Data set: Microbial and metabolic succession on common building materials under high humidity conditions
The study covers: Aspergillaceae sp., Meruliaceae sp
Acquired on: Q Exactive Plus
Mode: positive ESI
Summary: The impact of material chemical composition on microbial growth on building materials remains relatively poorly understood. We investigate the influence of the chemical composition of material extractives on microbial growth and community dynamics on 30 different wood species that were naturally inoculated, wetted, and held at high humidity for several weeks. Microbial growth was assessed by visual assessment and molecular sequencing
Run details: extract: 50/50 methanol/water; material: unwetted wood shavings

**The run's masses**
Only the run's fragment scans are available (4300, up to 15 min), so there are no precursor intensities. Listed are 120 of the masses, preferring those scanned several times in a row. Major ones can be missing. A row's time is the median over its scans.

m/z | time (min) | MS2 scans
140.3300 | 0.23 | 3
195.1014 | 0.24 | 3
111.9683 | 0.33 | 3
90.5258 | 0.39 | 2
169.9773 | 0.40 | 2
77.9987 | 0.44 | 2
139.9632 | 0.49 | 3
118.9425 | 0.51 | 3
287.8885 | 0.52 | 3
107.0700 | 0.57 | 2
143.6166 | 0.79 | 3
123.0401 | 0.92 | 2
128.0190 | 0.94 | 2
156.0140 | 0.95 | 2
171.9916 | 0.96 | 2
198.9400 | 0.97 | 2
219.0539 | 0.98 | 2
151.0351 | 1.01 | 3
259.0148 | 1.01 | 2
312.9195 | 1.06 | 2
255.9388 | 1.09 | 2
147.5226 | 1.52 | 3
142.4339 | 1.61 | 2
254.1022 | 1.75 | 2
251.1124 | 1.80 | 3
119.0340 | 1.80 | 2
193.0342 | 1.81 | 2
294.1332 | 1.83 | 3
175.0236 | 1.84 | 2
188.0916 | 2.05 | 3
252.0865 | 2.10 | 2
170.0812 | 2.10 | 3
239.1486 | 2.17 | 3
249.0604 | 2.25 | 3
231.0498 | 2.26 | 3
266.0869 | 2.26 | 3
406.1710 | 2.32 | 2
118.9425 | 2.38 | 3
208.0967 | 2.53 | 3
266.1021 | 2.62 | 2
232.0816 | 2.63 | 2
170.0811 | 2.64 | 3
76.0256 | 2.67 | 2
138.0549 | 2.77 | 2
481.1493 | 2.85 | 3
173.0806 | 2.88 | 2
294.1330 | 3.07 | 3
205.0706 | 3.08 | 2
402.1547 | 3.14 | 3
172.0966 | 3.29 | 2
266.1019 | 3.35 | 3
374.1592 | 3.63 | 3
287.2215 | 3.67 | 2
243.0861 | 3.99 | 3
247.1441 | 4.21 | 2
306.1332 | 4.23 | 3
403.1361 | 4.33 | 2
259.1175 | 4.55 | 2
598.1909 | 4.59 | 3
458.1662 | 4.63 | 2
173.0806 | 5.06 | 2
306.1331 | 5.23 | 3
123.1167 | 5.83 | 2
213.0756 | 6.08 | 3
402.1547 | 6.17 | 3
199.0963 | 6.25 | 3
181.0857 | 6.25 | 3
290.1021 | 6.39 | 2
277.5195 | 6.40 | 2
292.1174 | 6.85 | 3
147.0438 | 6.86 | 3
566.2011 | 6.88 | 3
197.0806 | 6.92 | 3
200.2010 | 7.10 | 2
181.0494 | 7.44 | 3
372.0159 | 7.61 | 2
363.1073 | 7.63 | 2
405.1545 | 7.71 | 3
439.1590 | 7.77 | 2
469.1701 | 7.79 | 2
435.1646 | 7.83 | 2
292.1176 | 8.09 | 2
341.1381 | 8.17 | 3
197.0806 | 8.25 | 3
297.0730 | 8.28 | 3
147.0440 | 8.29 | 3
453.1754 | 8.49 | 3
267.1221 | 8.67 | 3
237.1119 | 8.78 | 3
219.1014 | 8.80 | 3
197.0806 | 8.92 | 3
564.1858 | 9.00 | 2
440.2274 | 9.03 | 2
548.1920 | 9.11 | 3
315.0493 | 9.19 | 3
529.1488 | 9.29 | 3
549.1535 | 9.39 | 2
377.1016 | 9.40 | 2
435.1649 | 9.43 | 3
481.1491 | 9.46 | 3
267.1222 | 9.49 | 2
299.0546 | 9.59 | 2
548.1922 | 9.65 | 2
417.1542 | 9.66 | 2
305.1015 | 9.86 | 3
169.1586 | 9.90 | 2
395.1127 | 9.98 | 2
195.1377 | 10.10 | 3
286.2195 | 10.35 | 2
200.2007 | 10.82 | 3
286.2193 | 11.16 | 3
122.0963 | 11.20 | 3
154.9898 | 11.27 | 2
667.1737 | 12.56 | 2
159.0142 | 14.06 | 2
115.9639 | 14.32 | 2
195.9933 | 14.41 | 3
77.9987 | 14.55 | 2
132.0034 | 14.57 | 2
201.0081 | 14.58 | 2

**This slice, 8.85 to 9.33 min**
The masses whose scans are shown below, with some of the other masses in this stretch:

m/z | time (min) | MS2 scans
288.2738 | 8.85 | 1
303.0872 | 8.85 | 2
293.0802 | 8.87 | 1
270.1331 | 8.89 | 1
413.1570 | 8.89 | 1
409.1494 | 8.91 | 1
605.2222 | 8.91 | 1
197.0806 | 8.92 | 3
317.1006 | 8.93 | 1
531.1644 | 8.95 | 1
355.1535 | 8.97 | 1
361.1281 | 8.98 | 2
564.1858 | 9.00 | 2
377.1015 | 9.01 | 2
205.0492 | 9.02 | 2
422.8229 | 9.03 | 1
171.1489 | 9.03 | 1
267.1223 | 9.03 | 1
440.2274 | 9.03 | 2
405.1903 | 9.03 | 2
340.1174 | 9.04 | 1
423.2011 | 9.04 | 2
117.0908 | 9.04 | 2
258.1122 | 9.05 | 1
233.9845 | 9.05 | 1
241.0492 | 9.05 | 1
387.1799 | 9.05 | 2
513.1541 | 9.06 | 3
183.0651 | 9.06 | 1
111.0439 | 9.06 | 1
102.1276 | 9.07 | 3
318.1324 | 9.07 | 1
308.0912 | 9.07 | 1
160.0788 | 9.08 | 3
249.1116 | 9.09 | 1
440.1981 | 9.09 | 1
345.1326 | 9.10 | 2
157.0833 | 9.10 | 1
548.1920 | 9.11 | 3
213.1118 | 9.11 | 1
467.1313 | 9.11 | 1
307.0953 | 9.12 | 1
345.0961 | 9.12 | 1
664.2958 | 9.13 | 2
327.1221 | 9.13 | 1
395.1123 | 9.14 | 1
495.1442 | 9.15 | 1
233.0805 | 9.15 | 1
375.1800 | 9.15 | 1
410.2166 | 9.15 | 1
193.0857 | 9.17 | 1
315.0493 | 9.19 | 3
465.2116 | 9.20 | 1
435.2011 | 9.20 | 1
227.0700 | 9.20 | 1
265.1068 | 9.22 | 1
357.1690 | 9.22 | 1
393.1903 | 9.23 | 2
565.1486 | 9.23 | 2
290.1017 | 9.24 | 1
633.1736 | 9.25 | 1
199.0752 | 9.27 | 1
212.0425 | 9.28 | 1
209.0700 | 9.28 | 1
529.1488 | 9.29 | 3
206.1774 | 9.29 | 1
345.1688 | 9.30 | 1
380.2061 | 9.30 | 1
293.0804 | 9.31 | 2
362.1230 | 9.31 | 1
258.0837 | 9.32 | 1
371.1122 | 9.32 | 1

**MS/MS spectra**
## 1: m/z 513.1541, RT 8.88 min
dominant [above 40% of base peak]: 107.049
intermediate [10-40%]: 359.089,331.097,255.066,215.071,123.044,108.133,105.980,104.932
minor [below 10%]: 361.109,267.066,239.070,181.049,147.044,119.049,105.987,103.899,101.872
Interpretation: The ion is C30H25O8+. (p = 0.96).
Peak formulas, by exact mass:
- 107.049 C7H7O+
- 119.049 C8H7O+
- 123.044 C7H7O2+
- 147.044 C9H7O2+
- 181.049 C9H9O4+
- 215.071 C13H11O3+
- 239.070 C15H11O3+
- 255.066 C15H11O4+
- 331.097 C21H15O4+

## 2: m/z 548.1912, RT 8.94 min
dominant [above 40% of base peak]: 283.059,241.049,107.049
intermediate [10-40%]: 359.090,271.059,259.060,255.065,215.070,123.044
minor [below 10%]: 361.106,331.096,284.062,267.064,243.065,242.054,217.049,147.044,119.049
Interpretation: Ion C30H30NO9+, likely [M+NH4]+ of C30H26O9; structure open. (p = 0.98).
Peak formulas, by exact mass:
- 107.049 C7H7O+
- 119.049 C8H7O+
- 123.044 C7H7O2+
- 147.044 C9H7O2+
- 215.070 C13H11O3+
- 217.049 C12H9O4+
- 241.049 C14H9O4+
- 243.065 C14H11O4+
- 255.065 C15H11O4+
- 259.060 C14H11O5+
- 267.064 C16H11O4+
- 271.059 C15H11O5+
- 283.059 C16H11O5+
- 331.096 C21H15O4+
- 359.090 C22H15O5+

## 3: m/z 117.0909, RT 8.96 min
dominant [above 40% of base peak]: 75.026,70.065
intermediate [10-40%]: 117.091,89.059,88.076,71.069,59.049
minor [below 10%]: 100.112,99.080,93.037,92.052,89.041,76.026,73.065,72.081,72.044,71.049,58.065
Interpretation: Losses from the precursor: C2H4 to 89.059. Fragments with one fitting formula: 89.059 C4H9O2+, 88.076 C4H10NO+, 73.065 C4H9O+, 70.065 C4H8N+, 59.049 C3H7O+. Often a marker: 89.059 (polyethylene glycol unit), 70.065 (proline immonium); isomers are possible.

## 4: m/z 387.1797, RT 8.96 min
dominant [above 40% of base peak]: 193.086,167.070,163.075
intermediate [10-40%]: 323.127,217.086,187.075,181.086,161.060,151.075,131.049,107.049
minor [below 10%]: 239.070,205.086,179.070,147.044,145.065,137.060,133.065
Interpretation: The ion is C22H27O6+. (p = 0.95).
Peak formulas, by exact mass:
- 107.049 C7H7O+
- 131.049 C9H7O+
- 133.065 C9H9O+
- 137.060 C8H9O2+
- 145.065 C10H9O+
- 147.044 C9H7O2+
- 151.075 C9H11O2+
- 161.060 C10H9O2+
- 163.075 C10H11O2+
- 167.070 C9H11O3+
- 179.070 C10H11O3+
- 181.086 C10H13O3+
- 187.075 C12H11O2+
- 193.086 C11H13O3+
- 205.086 C12H13O3+
- 217.086 C13H13O3+
- 239.070 C15H11O3+
- 323.127 C20H19O4+

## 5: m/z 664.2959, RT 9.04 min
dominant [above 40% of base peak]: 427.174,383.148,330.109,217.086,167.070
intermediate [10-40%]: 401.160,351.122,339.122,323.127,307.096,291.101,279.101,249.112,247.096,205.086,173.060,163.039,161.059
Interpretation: Ion C33H46NO13+, likely [M+NH4]+ of C33H42O13; structure open. (p = 0.99).
Peak formulas, by exact mass:
- 161.059 C10H9O2+
- 163.039 C9H7O3+
- 167.070 C9H11O3+
- 173.060 C11H9O2+
- 205.086 C12H13O3+
- 217.086 C13H13O3+
- 247.096 C14H15O4+
- 249.112 C14H17O4+
- 279.101 C18H15O3+
- 291.101 C19H15O3+
- 307.096 C19H15O4+
- 323.127 C20H19O4+
- 330.109 C18H18O6+•
- 339.122 C20H19O5+
- 351.122 C21H19O5+
- 383.148 C22H23O6+
- 401.160 C22H25O7+
- 427.174 C24H27O7+

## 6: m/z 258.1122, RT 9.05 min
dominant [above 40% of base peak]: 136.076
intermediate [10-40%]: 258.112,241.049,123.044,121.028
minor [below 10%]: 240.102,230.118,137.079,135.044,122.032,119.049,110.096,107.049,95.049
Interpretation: Ion C15H16NO3+, likely [M+H]+ of C15H15NO3; structure open. (p = 0.95).
Peak formulas, by exact mass:
- 107.049 C7H7O+
- 110.096 C7H12N+
- 119.049 C8H7O+
- 121.028 C7H5O2+
- 123.044 C7H7O2+
- 136.076 C8H10NO+
- 258.112 precursor

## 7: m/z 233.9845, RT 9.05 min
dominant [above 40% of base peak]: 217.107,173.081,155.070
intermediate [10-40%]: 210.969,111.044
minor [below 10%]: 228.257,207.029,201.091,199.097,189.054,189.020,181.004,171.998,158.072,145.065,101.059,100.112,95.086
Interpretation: Not annotated.

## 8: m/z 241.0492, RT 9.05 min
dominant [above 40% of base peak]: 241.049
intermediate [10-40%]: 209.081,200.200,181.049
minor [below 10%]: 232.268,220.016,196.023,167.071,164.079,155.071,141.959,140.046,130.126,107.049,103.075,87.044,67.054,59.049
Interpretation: Fragments with one fitting formula: 103.075 C5H11O2+, 87.044 C4H7O2+, 67.054 C5H7+, 59.049 C3H7O+.

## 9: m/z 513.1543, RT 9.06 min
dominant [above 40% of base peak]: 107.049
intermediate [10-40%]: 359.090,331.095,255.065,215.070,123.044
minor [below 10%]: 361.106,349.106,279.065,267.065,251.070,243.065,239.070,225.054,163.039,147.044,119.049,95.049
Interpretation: Ion C30H25O8+, likely [M+H]+ of C30H24O8; structure open. (p = 0.94).
Peak formulas, by exact mass:
- 107.049 C7H7O+
- 119.049 C8H7O+
- 123.044 C7H7O2+
- 147.044 C9H7O2+
- 163.039 C9H7O3+
- 215.070 C13H11O3+
- 225.054 C14H9O3+
- 239.070 C15H11O3+
- 251.070 C16H11O3+
- 255.065 C15H11O4+
- 267.065 C16H11O4+
- 279.065 C17H11O4+
- 331.095 C21H15O4+
- 349.106 C21H17O5+
- 359.090 C22H15O5+
- 361.106 C22H17O5+

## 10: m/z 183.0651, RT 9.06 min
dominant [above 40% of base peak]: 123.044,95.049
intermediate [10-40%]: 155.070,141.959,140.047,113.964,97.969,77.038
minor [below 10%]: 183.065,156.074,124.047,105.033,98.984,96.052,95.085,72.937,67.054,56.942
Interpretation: The ion is C9H11O4+. (p = 1.00).
Peak formulas, by exact mass:
- 77.038 C6H5+
- 95.049 C6H7O+ loss of C3H4O3
- 123.044 C7H7O2+ loss of C2H4O2
- 140.047 C7H8O3+•
- 155.070 C8H11O3+ loss of CO
- 183.065 precursor

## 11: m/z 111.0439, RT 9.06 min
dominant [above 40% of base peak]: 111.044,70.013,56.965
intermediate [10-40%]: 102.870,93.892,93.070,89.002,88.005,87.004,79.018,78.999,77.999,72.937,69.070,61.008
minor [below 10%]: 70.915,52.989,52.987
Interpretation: Ion C6H7O2+, likely [M+H]+ of C6H6O2; structure open. Some main peaks are unassigned, so the spectrum may be mixed.

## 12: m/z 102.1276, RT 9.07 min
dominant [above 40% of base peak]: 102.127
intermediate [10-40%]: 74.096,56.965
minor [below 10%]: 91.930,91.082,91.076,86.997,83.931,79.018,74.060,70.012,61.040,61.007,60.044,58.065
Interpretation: The ion is C6H16N+.

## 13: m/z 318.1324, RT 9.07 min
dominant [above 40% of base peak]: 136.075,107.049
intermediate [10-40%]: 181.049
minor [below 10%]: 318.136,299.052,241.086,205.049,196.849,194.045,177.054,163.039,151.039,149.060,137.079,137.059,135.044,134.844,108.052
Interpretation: Fragments with one fitting formula: 136.075 C8H10NO+, 107.049 C7H7O+. Often a marker: 136.075 (tyrosine immonium); isomers are possible. Tentative formulas, best first: C17H20NO5+ 0.37.

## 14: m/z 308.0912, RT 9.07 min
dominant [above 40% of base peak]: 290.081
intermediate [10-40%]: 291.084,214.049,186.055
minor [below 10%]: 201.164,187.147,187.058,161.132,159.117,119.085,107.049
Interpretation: Tentative composition C18H14NO4+. (p = 0.81).
Peak formulas, by exact mass:
- 186.055 C11H8NO2+
- 214.049 C12H8NO3+ loss of C6H6O
- 290.081 C18H12NO3+ loss of H2O
Structure candidates for C18H14NO4 [M]+, most likely first:
- 5-methylbenzo[c]phenanthridin-5-ium-2,3,8,9-tetrol, C[n+]1cc2cc(O)c(O)cc2c2ccc3cc(O)c(O)cc3c21: 10%
- none of these: 90%

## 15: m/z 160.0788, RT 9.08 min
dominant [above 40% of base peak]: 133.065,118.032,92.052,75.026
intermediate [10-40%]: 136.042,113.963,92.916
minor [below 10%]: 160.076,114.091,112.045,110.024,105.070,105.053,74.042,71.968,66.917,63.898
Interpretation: Tentative composition C7H14NOS+. (p = 0.57).
Peak formulas, by exact mass:
- 75.026 C3H7S+ loss of C4H7NO
- 92.052 C3H10NS+ loss of C4H4O
- 114.091 C6H12NO+ loss of CH2S
- 118.032 C4H8NOS+ loss of C3H6

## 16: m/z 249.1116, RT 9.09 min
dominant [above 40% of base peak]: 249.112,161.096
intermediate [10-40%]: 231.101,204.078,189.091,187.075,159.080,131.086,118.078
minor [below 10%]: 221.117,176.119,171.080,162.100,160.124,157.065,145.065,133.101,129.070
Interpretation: The ion is C14H17O4+. (p = 0.99).
Peak formulas, by exact mass:
- 118.078 C9H10+•
- 129.070 C10H9+
- 131.086 C10H11+
- 133.101 C10H13+
- 145.065 C10H9O+
- 157.065 C11H9O+ loss of C3H8O3
- 159.080 C11H11O+ loss of C3H6O3
- 161.096 C11H13O+ loss of C3H4O3
- 171.080 C12H11O+ loss of C2H6O3
- 187.075 C12H11O2+ loss of C2H6O2
- 189.091 C12H13O2+ loss of C2H4O2
- 204.078 C12H12O3+•
- 221.117 C13H17O3+ loss of CO
- 231.101 C14H15O3+ loss of H2O
- 249.112 precursor

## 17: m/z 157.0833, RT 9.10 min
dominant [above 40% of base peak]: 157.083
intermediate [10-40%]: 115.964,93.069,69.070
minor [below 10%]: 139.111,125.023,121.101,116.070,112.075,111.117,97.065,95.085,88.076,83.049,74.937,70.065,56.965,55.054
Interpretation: Fragments with one fitting formula: 116.070 C5H10NO2+, 112.075 C6H10NO+, 88.076 C4H10NO+, 83.049 C5H7O+.

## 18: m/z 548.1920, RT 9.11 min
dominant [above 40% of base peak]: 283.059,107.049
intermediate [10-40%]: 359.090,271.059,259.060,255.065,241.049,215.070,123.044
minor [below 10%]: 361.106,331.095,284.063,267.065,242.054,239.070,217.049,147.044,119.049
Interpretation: Ion C30H30NO9+, likely [M+NH4]+ of C30H26O9; structure open. (p = 0.98).
Peak formulas, by exact mass:
- 107.049 C7H7O+
- 119.049 C8H7O+
- 123.044 C7H7O2+
- 147.044 C9H7O2+
- 215.070 C13H11O3+
- 217.049 C12H9O4+
- 239.070 C15H11O3+
- 241.049 C14H9O4+
- 255.065 C15H11O4+
- 259.060 C14H11O5+
- 267.065 C16H11O4+
- 271.059 C15H11O5+
- 283.059 C16H11O5+
- 331.095 C21H15O4+
- 359.090 C22H15O5+
- 361.106 C22H17O5+

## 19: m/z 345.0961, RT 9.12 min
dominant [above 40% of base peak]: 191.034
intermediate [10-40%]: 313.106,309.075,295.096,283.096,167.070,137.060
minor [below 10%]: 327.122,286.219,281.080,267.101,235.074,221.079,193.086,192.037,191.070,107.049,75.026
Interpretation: Ion C18H17O7+, likely [M+H]+ of C18H16O7; structure open. (p = 0.83).
Peak formulas, by exact mass:
- 107.049 C7H7O+
- 137.060 C8H9O2+
- 167.070 C9H11O3+
- 191.034 C10H7O4+
- 191.070 C11H11O3+
- 193.086 C11H13O3+
- 235.074 C16H11O2+
- 267.101 C17H15O3+ loss of CH2O4
- 281.080 C17H13O4+ loss of CH2O2 + H2O
- 283.096 C17H15O4+ loss of CH2O3
- 309.075 C18H13O5+ loss of 2 H2O

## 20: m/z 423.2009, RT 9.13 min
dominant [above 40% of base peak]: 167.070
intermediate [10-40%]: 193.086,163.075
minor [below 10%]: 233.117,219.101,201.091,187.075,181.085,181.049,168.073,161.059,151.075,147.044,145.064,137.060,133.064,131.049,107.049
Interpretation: [M+H]+ of C22H30O8; best candidate, uncertain: 5,5'-Dimethoxysecoisolariciresinol, COc1cc(CC(CO)C(CO)Cc2cc(OC)c(O)c(OC)c2)cc(OC)c1O. (p = 0.56).
Peak formulas, by exact mass:
- 107.049 C7H7O+
- 131.049 C9H7O+
- 133.064 C9H9O+
- 161.059 C10H9O2+
- 163.075 C10H11O2+
- 167.070 C9H11O3+
- 181.085 C10H13O3+
- 193.086 C11H13O3+
Structure candidates for C22H30O8 [M+H]+, most likely first:
- 5,5'-Dimethoxysecoisolariciresinol, COc1cc(CC(CO)C(CO)Cc2cc(OC)c(O)c(OC)c2)cc(OC)c1O: 56%
- COc1cc(CC(O)C(O)CC(O)CCc2cc(OC)c(O)c(OC)c2)ccc1O: 4%
- none of these: 40%

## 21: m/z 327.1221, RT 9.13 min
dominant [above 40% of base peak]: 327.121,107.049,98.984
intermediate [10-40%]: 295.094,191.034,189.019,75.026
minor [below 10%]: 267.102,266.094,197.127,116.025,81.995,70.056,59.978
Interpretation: The ion is C19H19O5+. A better scan would help confirm this.

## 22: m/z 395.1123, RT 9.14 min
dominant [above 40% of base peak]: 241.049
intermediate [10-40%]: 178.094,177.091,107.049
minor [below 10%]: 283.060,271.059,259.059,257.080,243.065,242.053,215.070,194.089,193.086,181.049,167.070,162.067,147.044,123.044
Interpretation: Ion C22H19O7+, likely [M+H]+ of C22H18O7; structure open. (p = 0.84).
Peak formulas, by exact mass:
- 107.049 C7H7O+
- 177.091 C11H13O2+
- 193.086 C11H13O3+
- 215.070 C13H11O3+
- 241.049 C14H9O4+
- 259.059 C14H11O5+
- 271.059 C15H11O5+
- 283.060 C16H11O5+

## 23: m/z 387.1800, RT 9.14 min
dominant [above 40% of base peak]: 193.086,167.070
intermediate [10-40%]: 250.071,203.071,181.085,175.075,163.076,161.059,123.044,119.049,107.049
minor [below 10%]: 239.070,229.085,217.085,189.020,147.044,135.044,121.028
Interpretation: Comes out with scan 20, and together they fit one molecule, C22H30O8, as [M+H]+ there and [M+H-2H2O]+ here. The ion is then C22H27O6+.
Peak formulas, by exact mass:
- 107.049 C7H7O+
- 119.049 C8H7O+
- 121.028 C7H5O2+
- 123.044 C7H7O2+
- 135.044 C8H7O2+
- 147.044 C9H7O2+
- 161.059 C10H9O2+
- 163.076 C10H11O2+
- 167.070 C9H11O3+
- 175.075 C11H11O2+
- 181.085 C10H13O3+
- 193.086 C11H13O3+
- 203.071 C12H11O3+
- 217.085 C13H13O3+
- 229.085 C14H13O3+
- 239.070 C15H11O3+

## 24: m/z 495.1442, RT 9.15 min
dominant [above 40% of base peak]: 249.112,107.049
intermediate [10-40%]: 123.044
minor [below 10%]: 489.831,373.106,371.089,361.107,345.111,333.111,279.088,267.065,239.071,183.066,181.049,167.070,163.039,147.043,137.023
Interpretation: Tentative composition C30H23O7+. This ion alone may not settle the call. (p = 0.58).
Peak formulas, by exact mass:
- 107.049 C7H7O+
- 123.044 C7H7O2+
- 137.023 C7H5O3+
- 361.107 C22H17O5+

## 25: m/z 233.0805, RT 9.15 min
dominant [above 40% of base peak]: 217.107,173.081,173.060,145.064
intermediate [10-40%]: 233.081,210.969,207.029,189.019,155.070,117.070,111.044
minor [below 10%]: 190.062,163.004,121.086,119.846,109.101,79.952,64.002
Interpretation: The ion is C13H13O4+.

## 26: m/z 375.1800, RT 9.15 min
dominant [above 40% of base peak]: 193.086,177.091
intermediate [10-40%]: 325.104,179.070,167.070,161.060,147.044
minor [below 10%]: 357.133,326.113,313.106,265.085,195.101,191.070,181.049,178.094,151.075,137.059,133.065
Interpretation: Ion C21H27O6+, likely [M+H]+ of C21H26O6; structure open. (p = 0.77).
Peak formulas, by exact mass:
- 133.065 C9H9O+
- 137.059 C8H9O2+
- 147.044 C9H7O2+
- 151.075 C9H11O2+
- 161.060 C10H9O2+
- 167.070 C9H11O3+
- 177.091 C11H13O2+
- 179.070 C10H11O3+
- 181.049 C9H9O4+
- 191.070 C11H11O3+
- 193.086 C11H13O3+
- 195.101 C11H15O3+
- 313.106 C18H17O5+
Structure candidates for C21H26O6 [M+H]+, most likely first:
- Hexahydrocurcumin, COc1cc(CCC(=O)CC(O)CCc2ccc(O)c(OC)c2)ccc1O: 5%
- CC=Cc1cc(OC)c(O)c(C(CO)Cc2cc(OC)c(O)c(OC)c2)c1: 4%
- COc1cc(C2Oc3c(OC)cc(CCCO)cc3C2C)cc(OC)c1O (in silico): 4%
- none of these: 87%

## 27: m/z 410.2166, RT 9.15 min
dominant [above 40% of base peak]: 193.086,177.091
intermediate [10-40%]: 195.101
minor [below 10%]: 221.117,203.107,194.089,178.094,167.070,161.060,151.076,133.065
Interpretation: Ion C21H32NO7+, likely [M+NH4]+ of C21H28O7; structure open. (p = 0.96).
Peak formulas, by exact mass:
- 167.070 C9H11O3+
- 177.091 C11H13O2+
- 193.086 C11H13O3+
- 195.101 C11H15O3+

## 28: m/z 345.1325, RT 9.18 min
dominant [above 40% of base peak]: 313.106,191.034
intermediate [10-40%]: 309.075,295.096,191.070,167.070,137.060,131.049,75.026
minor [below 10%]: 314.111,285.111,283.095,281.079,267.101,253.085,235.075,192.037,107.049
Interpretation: Tentative composition C19H21O6+. (p = 0.84).
Peak formulas, by exact mass:
- 107.049 C7H7O+
- 131.049 C9H7O+
- 137.060 C8H9O2+
- 167.070 C9H11O3+
- 191.034 C10H7O4+
- 191.070 C11H11O3+
- 235.075 C16H11O2+
- 253.085 C16H13O3+ loss of C3H8O3
- 267.101 C17H15O3+ loss of C2H6O3
- 281.079 C17H13O4+
- 283.095 C17H15O4+ loss of C2H6O2
- 285.111 C17H17O4+ loss of C2H4O2
- 295.096 C18H15O4+
- 313.106 C18H17O5+ loss of CH4O

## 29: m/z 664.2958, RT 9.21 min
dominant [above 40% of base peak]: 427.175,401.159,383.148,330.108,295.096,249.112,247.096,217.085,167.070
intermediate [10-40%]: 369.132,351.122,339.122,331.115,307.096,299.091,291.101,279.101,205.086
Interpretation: Ion C33H46NO13+, likely [M+NH4]+ of C33H42O13; structure open. (p = 0.98).
Peak formulas, by exact mass:
- 167.070 C9H11O3+
- 205.086 C12H13O3+
- 217.085 C13H13O3+
- 247.096 C14H15O4+
- 249.112 C14H17O4+
- 279.101 C18H15O3+
- 291.101 C19H15O3+
- 295.096 C18H15O4+
- 299.091 C17H15O5+
- 307.096 C19H15O4+
- 330.108 C18H18O6+•
- 339.122 C20H19O5+
- 351.122 C21H19O5+
- 369.132 C21H21O6+
- 383.148 C22H23O6+
- 401.159 C22H25O7+
- 427.175 C24H27O7+

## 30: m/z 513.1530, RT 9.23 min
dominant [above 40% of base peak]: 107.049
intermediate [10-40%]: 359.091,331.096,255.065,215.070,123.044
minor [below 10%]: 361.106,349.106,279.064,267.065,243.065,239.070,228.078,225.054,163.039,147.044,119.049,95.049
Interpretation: Ion C30H25O8+, likely [M+H]+ of C30H24O8; structure open. (p = 0.94).
Peak formulas, by exact mass:
- 95.049 C6H7O+
- 107.049 C7H7O+
- 119.049 C8H7O+
- 123.044 C7H7O2+
- 147.044 C9H7O2+
- 163.039 C9H7O3+
- 215.070 C13H11O3+
- 225.054 C14H9O3+
- 239.070 C15H11O3+
- 243.065 C14H11O4+
- 255.065 C15H11O4+
- 267.065 C16H11O4+
- 279.064 C17H11O4+
- 331.096 C21H15O4+
- 349.106 C21H17O5+
- 359.091 C22H15O5+
- 361.106 C22H17O5+

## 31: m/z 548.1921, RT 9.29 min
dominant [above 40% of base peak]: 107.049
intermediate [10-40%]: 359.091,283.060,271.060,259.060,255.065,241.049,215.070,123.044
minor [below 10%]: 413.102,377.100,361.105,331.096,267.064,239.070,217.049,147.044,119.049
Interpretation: Ion C30H30NO9+, likely [M+NH4]+ of C30H26O9; structure open. (p = 0.97).
Peak formulas, by exact mass:
- 107.049 C7H7O+
- 119.049 C8H7O+
- 123.044 C7H7O2+
- 147.044 C9H7O2+
- 215.070 C13H11O3+
- 217.049 C12H9O4+
- 239.070 C15H11O3+
- 241.049 C14H9O4+
- 255.065 C15H11O4+
- 259.060 C14H11O5+
- 267.064 C16H11O4+
- 271.060 C15H11O5+
- 283.060 C16H11O5+
- 331.096 C21H15O4+
- 359.091 C22H15O5+
- 361.105 C22H17O5+
- 377.100 C22H17O6+
- 413.102 C25H17O6+

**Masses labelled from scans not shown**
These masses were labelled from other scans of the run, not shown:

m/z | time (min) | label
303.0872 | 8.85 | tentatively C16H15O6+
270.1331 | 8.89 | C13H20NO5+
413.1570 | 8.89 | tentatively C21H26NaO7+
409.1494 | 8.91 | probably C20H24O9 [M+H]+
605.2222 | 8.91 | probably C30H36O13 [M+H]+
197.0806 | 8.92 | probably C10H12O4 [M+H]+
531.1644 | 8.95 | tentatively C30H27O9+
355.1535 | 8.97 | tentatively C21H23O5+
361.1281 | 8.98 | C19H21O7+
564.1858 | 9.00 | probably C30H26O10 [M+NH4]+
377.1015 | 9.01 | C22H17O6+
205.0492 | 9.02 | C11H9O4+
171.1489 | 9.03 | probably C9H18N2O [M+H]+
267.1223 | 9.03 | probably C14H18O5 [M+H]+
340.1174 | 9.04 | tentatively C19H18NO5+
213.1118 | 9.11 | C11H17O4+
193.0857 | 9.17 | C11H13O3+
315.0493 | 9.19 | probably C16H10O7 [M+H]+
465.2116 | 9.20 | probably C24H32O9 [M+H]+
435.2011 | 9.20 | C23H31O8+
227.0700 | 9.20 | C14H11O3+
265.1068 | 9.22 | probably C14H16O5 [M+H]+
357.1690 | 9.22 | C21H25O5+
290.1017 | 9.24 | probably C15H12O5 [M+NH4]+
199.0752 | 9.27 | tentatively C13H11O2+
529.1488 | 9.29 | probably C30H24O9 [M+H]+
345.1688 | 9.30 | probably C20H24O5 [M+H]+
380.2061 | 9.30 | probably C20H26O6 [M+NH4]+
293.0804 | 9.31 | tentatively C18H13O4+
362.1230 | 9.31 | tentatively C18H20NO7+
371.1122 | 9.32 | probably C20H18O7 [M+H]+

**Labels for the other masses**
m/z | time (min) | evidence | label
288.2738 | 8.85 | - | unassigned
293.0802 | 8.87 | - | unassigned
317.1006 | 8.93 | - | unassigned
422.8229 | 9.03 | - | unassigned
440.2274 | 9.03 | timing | probably [M+NH4]+ of the molecule that gives 423.2011 (tentatively 5,5'-Dimethoxysecoisolariciresinol)
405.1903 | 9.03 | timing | probably [M+H-H2O]+ of the molecule that gives 423.2011 (tentatively 5,5'-Dimethoxysecoisolariciresinol)
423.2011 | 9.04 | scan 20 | tentatively 5,5'-Dimethoxysecoisolariciresinol, C22H30O8 [M+H]+
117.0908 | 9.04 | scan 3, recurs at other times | unassigned (perhaps background, or a peak's tail)
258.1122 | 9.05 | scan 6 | probably C15H15NO3 [M+H]+
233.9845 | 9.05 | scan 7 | unassigned
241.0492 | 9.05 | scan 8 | unassigned
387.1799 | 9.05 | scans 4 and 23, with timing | probably [M+H-2H2O]+ of the molecule that gives 423.2011 (tentatively 5,5'-Dimethoxysecoisolariciresinol)
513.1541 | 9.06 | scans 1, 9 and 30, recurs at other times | probably C30H24O8 [M+H]+ (perhaps background, or a peak's tail)
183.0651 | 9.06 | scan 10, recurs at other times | C9H11O4+ (perhaps background, or a peak's tail)
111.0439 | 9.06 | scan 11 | probably C6H6O2 [M+H]+ (the spectrum may be mixed)
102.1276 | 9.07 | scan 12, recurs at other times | probably C6H16N+ (perhaps background, or a peak's tail)
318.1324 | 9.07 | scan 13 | unassigned
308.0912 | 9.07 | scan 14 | tentatively C18H14NO4+
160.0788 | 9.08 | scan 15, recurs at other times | tentatively C7H14NOS+ (perhaps background, or a peak's tail)
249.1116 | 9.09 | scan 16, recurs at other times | C14H17O4+ (perhaps background, or a peak's tail)
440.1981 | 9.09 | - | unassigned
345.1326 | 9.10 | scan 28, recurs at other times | tentatively C19H21O6+ (perhaps background, or a peak's tail)
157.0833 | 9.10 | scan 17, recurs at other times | unassigned (perhaps background, or a peak's tail)
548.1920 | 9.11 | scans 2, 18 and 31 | probably C30H26O9 [M+NH4]+
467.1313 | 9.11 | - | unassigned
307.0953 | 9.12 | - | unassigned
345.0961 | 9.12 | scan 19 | probably C18H16O7 [M+H]+
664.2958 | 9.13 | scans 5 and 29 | probably C33H42O13 [M+NH4]+
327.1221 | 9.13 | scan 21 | probably C19H19O5+
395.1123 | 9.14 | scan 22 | probably C22H18O7 [M+H]+
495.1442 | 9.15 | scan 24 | tentatively C30H23O7+
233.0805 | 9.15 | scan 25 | probably C13H13O4+
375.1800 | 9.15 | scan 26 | probably C21H26O6 [M+H]+
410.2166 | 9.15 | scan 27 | probably C21H28O7 [M+NH4]+
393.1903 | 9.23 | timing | probably [M+H]+ of the molecule that gives 410.2166 (C21H28O7)
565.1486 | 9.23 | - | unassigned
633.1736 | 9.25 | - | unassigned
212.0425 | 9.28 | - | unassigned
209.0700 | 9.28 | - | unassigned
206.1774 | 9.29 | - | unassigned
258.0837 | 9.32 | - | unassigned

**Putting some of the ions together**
- At 9.04 min, 4 masses probably come from one molecule, tentatively 5,5'-Dimethoxysecoisolariciresinol (C22H30O8): 423.2011 [M+H]+, 440.2274 [M+NH4]+, 405.1903 [M+H-H2O]+ and 387.1799 [M+H-2H2O]+.
- At 9.15 min, 2 masses probably come from one molecule, C21H28O7: 410.2166 [M+NH4]+ and 393.1903 [M+H]+.